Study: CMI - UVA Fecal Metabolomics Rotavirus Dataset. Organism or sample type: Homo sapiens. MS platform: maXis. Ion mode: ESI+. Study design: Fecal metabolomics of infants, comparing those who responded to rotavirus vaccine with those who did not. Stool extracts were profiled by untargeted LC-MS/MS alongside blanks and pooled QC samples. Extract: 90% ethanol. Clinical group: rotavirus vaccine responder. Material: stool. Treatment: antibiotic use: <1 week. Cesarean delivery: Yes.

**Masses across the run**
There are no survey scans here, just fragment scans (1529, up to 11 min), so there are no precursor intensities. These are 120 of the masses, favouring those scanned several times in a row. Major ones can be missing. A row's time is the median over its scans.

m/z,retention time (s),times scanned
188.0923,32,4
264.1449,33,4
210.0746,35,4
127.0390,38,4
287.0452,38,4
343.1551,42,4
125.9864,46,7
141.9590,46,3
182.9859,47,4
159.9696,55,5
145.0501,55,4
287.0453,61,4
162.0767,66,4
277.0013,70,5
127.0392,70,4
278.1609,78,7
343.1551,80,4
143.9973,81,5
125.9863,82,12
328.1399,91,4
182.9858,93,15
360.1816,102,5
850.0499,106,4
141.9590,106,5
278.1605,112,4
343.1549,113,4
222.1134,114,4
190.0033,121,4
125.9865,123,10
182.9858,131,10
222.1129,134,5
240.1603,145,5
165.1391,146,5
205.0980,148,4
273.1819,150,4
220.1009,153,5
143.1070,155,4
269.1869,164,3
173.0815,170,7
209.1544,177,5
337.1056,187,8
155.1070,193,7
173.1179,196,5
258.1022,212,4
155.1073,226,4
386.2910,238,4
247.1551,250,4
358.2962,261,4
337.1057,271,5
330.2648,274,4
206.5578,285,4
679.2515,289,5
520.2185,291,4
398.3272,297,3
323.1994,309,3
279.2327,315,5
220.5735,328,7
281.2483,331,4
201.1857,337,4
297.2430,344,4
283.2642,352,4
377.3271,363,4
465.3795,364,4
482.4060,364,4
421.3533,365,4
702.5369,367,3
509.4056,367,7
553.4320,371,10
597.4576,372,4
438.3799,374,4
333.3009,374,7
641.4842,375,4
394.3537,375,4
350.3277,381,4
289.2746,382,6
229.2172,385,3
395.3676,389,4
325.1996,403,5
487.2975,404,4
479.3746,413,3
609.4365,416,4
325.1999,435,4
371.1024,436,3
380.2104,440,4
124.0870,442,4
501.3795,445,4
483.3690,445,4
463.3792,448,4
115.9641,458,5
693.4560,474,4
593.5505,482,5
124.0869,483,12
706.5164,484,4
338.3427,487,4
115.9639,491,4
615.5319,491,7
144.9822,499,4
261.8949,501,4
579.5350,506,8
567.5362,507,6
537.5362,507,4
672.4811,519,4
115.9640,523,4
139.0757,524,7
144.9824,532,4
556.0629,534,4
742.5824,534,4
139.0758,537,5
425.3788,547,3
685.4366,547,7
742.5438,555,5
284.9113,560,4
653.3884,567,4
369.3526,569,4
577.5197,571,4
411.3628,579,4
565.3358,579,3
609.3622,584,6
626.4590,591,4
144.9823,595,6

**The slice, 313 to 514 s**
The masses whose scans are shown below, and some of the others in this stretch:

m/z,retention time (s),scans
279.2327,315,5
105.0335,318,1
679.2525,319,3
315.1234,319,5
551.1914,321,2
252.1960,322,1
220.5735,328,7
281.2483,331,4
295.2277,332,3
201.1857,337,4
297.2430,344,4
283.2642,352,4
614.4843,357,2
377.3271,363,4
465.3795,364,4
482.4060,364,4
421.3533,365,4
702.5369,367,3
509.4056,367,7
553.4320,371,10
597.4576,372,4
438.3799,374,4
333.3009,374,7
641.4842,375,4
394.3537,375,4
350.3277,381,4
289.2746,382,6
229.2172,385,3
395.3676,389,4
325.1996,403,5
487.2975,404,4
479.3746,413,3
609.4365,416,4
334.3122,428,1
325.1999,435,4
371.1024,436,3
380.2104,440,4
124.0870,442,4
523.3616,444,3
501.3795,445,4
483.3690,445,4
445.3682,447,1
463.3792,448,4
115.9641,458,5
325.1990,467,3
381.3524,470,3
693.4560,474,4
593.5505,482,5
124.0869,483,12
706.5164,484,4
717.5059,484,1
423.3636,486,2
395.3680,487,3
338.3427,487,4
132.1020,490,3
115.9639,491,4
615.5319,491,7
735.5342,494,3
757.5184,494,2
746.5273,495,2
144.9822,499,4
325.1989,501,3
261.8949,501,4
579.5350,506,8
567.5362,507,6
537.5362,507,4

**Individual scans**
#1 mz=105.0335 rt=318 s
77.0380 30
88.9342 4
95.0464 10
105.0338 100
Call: C7H5O+; most likely C7H4O as [M+H]+. No structure assigned.
Peaks:
- 77.0380 C6H5+
- 105.0338 C7H5O+ (precursor)

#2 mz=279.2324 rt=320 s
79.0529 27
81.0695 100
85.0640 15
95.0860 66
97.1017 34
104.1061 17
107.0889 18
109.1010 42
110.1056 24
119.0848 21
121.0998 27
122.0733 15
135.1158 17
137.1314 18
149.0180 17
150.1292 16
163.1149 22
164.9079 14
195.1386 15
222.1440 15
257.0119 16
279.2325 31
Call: Composition C18H31O2+; not identified further.

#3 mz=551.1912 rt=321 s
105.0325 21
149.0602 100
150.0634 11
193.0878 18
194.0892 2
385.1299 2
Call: Ion formula probably C30H31O10+. This scan alone may not settle the call.
Peaks:
- 149.0602 C9H9O2+

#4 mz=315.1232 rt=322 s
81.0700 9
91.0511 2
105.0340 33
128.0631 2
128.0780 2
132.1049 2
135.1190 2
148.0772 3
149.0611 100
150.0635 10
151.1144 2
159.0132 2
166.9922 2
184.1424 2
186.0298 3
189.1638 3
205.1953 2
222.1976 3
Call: Ion formula probably C18H19O5+. This scan alone may not settle the call.

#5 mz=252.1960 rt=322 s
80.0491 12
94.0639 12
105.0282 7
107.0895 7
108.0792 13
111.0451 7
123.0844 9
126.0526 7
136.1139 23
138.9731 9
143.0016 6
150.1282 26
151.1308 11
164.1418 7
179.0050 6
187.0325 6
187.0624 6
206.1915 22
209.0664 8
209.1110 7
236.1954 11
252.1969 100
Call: Composition C15H26NO2+; not identified further.

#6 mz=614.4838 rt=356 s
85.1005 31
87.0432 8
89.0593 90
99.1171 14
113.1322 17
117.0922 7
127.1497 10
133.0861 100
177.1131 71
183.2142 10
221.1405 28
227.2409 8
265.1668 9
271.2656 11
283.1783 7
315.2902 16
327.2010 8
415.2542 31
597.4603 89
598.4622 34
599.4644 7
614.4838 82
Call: Composition C31H68NO10+; not identified further. Likely class: Organooxygen compounds.
Peaks:
- 85.1005 C6H13+
- 89.0593 C4H9O2+
- 99.1171 C7H15+
- 113.1322 C8H17+
- 117.0922 C6H13O2+
- 133.0861 C6H13O3+
- 177.1131 C8H17O4+
- 221.1405 C13H19NO2+•
- 315.2902 C19H39O3+
- 327.2010 C14H31O8+
- 415.2542 C18H39O10+
- 597.4603 C31H65O10+
- 614.4838 C31H68NO10+ (precursor)

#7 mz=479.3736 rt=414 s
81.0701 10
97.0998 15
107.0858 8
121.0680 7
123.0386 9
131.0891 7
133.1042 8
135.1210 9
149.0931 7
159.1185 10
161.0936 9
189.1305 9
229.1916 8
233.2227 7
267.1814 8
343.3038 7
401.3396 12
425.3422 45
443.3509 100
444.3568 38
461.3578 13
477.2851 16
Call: Composition C29H51O5+; not identified further.
Peaks:
- 81.0701 C6H9+
- 107.0858 C8H11+
- 425.3422 C29H45O2+
- 443.3509 C29H47O3+

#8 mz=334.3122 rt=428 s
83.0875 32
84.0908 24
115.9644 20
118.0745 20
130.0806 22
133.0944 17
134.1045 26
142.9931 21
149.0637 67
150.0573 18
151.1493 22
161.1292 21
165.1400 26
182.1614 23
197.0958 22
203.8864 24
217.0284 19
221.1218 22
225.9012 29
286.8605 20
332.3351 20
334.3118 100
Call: Ion formula probably C22H40NO+. May be an in-source fragment. Some main peaks are unassigned, so the spectrum may be mixed.

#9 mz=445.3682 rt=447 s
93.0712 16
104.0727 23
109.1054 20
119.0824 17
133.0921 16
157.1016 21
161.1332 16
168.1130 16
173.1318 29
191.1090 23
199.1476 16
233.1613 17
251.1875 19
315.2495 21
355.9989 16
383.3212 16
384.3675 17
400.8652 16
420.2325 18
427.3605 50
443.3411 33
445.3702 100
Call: Ion formula probably C29H49O3+. Some main peaks are unassigned, so the spectrum may be mixed.

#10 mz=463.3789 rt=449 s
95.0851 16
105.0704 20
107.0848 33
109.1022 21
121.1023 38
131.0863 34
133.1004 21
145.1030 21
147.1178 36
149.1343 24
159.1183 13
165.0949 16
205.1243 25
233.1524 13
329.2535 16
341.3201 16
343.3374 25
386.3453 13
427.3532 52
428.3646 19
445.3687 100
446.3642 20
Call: Composition C29H51O4+; not identified further.
Peaks:
- 95.0851 C7H11+
- 105.0704 C8H9+
- 107.0848 C8H11+
- 109.1022 C8H13+
- 121.1023 C9H13+
- 131.0863 C10H11+
- 133.1004 C10H13+
- 147.1178 C11H15+
- 341.3201 C25H41+
- 343.3374 C25H43+
- 428.3646 C29H48O2+•
- 445.3687 C29H49O3+

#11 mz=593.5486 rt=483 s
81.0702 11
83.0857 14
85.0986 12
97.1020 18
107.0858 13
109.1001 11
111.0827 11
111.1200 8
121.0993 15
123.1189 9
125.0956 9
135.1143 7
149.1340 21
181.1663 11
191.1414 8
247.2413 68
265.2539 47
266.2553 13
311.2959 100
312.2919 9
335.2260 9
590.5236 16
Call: Composition C38H73O4+; not identified further. Likely class: Fatty Acyls.
Peaks:
- 81.0702 C6H9+
- 83.0857 C6H11+
- 97.1020 C7H13+
- 107.0858 C8H11+
- 125.0956 C8H13O+
- 247.2413 C18H31+
- 265.2539 C18H33O+
- 311.2959 C20H39O2+

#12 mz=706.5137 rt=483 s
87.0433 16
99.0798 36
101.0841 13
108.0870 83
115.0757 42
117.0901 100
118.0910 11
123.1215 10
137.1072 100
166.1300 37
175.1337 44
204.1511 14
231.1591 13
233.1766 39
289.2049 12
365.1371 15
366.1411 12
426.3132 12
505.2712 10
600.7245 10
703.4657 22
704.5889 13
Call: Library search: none. No formula scored well. Low-mass fragments fit 137.1072 C8H13N2+, 115.0757 C6H11O2+.

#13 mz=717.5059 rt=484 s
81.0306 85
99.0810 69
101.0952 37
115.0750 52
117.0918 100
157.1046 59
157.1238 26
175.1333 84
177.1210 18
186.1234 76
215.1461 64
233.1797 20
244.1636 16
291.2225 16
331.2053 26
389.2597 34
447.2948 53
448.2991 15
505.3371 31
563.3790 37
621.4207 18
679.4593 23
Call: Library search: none. No formula scored well. Low-mass fragments fit 117.0918 C6H13O2+, 99.0810 C6H11O+.

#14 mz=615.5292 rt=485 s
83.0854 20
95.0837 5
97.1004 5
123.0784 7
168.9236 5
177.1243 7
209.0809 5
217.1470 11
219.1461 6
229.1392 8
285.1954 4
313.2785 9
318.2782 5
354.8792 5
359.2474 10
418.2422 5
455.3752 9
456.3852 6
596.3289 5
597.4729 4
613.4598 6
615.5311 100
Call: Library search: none. No formula scored well. Low-mass fragments fit 83.0854 C6H11+.

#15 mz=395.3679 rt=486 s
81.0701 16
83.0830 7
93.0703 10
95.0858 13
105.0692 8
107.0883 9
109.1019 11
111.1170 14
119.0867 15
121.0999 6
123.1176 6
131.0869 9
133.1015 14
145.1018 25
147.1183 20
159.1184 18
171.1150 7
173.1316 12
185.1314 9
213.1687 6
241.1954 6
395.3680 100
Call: Ion formula probably C29H47+.

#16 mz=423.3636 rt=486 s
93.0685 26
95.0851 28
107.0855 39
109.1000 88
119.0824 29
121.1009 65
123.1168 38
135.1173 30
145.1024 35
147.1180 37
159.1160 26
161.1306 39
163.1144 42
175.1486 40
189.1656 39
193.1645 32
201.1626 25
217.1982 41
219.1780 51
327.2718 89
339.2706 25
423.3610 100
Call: Ion formula probably C30H47O+.

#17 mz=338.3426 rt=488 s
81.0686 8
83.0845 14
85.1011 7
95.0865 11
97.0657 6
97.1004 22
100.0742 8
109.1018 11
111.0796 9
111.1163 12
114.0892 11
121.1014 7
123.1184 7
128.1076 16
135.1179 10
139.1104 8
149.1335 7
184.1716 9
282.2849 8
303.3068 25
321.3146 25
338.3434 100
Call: Composition C22H44NO+; not identified further. This scan alone may not settle the call.

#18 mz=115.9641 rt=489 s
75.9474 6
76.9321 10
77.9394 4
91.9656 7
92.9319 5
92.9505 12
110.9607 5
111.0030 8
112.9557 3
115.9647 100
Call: Reads as inorganic or metal-containing ion.

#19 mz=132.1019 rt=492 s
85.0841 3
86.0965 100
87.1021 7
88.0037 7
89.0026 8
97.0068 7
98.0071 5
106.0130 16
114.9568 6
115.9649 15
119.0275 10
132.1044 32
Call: Tentatively Leucine, CC(C)CC(N)C(=O)O or a related isomer (C6H13NO2, [M+H]+). Likely class: Carboxylic acids and derivatives.
Peaks:
- 86.0965 C5H12N+

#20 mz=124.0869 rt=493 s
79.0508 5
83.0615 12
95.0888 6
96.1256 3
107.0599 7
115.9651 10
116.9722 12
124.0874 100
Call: Composition C6H10N3+; not identified further. This scan alone may not settle the call.

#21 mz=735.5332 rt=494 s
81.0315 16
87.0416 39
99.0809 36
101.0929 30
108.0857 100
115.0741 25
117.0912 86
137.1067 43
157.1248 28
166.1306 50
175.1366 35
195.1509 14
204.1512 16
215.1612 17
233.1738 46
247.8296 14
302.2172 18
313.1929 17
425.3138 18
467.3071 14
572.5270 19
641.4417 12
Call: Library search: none. No formula scored well. Low-mass fragments fit 117.0912 C6H13O2+, 99.0809 C6H11O+.

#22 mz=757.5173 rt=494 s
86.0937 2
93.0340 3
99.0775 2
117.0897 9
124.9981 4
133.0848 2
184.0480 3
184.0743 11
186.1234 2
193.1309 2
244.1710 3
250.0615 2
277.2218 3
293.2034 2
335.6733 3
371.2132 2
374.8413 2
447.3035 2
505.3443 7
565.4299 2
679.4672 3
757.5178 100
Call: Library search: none. No formula scored well. Neutral losses: C6H6 to 679.4672. Low-mass fragments fit 93.0340 C6H5O+.

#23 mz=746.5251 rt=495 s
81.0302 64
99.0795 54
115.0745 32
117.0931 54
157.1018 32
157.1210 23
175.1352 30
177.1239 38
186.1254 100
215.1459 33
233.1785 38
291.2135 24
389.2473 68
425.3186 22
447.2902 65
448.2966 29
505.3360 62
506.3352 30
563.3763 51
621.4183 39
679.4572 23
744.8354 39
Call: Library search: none. No formula scored well. Low-mass fragments fit 157.1018 C12H13+.

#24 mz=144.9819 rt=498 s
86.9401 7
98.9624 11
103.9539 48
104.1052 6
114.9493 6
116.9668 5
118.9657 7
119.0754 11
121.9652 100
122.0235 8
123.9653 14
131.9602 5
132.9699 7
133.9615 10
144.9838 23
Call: Reads as inorganic or metal-containing ion.

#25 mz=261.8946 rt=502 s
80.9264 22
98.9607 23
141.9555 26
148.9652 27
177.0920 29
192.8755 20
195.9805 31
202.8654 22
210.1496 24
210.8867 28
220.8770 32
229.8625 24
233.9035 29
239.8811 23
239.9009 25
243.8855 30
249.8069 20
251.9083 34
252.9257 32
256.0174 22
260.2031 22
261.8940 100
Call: Reads as inorganic or metal-containing ion.

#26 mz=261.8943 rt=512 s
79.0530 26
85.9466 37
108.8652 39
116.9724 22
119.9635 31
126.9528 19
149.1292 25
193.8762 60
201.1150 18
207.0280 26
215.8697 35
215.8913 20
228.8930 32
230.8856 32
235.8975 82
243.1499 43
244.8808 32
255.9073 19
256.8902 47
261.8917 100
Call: Reads as inorganic or metal-containing ion.

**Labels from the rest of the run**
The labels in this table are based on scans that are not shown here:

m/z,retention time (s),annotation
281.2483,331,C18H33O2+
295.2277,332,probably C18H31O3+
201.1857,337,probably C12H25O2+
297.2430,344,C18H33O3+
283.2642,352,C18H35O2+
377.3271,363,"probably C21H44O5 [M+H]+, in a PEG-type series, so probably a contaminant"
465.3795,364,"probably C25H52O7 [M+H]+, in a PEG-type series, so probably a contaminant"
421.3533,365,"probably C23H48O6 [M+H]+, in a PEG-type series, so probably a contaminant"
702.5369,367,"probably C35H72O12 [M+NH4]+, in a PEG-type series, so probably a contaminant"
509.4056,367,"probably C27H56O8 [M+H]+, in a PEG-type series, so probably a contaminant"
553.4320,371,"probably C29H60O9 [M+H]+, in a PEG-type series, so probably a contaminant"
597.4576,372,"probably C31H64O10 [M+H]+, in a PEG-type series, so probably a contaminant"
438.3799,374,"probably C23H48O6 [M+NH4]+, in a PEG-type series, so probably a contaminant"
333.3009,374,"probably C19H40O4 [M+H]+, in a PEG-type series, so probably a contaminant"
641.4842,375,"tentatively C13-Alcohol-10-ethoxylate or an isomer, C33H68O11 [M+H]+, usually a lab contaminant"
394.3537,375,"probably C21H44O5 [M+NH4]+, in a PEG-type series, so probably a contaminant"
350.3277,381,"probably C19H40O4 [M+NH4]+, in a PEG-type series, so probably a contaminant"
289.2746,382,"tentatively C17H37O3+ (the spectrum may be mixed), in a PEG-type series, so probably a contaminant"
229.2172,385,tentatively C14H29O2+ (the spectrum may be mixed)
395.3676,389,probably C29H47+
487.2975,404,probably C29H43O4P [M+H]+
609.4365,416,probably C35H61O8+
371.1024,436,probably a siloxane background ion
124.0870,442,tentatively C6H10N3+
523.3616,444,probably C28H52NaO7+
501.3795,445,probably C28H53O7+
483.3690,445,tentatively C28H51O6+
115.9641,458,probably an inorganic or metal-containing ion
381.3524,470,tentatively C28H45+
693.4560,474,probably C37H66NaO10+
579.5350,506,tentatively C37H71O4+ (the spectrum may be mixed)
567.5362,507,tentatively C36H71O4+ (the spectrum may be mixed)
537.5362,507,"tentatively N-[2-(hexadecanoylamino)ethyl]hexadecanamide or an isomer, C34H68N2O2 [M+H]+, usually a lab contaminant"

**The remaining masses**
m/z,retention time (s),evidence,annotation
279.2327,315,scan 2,probably C18H31O2+
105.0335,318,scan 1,probably C7H4O [M+H]+
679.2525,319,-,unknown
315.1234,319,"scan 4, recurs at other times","tentatively C18H19O5+ (perhaps background, or a peak's tail)"
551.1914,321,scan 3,tentatively C30H31O10+
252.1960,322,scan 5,probably C15H26NO2+
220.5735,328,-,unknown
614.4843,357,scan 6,"C31H68NO10+, in a PEG-type series, so probably a contaminant"
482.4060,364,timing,"probably [M+NH4]+ of the molecule that gives 465.3795 (C25H52O7), in a PEG-type series, so probably a contaminant"
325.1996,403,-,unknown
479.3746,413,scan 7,C29H51O5+
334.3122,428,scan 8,tentatively C22H40NO+ (the spectrum may be mixed)
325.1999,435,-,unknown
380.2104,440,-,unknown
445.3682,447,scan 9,tentatively C29H49O3+ (the spectrum may be mixed)
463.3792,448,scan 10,C29H51O4+
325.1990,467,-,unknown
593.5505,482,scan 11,C38H73O4+
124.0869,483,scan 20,probably C6H10N3+
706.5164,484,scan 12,unknown
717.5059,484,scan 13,unknown
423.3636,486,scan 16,tentatively C30H47O+
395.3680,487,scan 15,tentatively C29H47+
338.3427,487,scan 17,probably C22H44NO+
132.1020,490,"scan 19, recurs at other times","tentatively Leucine or an isomer, C6H13NO2 [M+H]+ (perhaps background, or a peak's tail)"
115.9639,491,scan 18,probably an inorganic or metal-containing ion
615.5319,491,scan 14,unknown
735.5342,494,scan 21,unknown
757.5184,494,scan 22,unknown
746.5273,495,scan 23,unknown
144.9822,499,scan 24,probably an inorganic or metal-containing ion
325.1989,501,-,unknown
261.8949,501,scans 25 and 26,probably an inorganic or metal-containing ion

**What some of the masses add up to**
- At 364 s, 2 masses probably come from one molecule, C25H52O7, in a PEG-type series, so probably a contaminant: 465.3795 [M+H]+ and 482.4060 [M+NH4]+.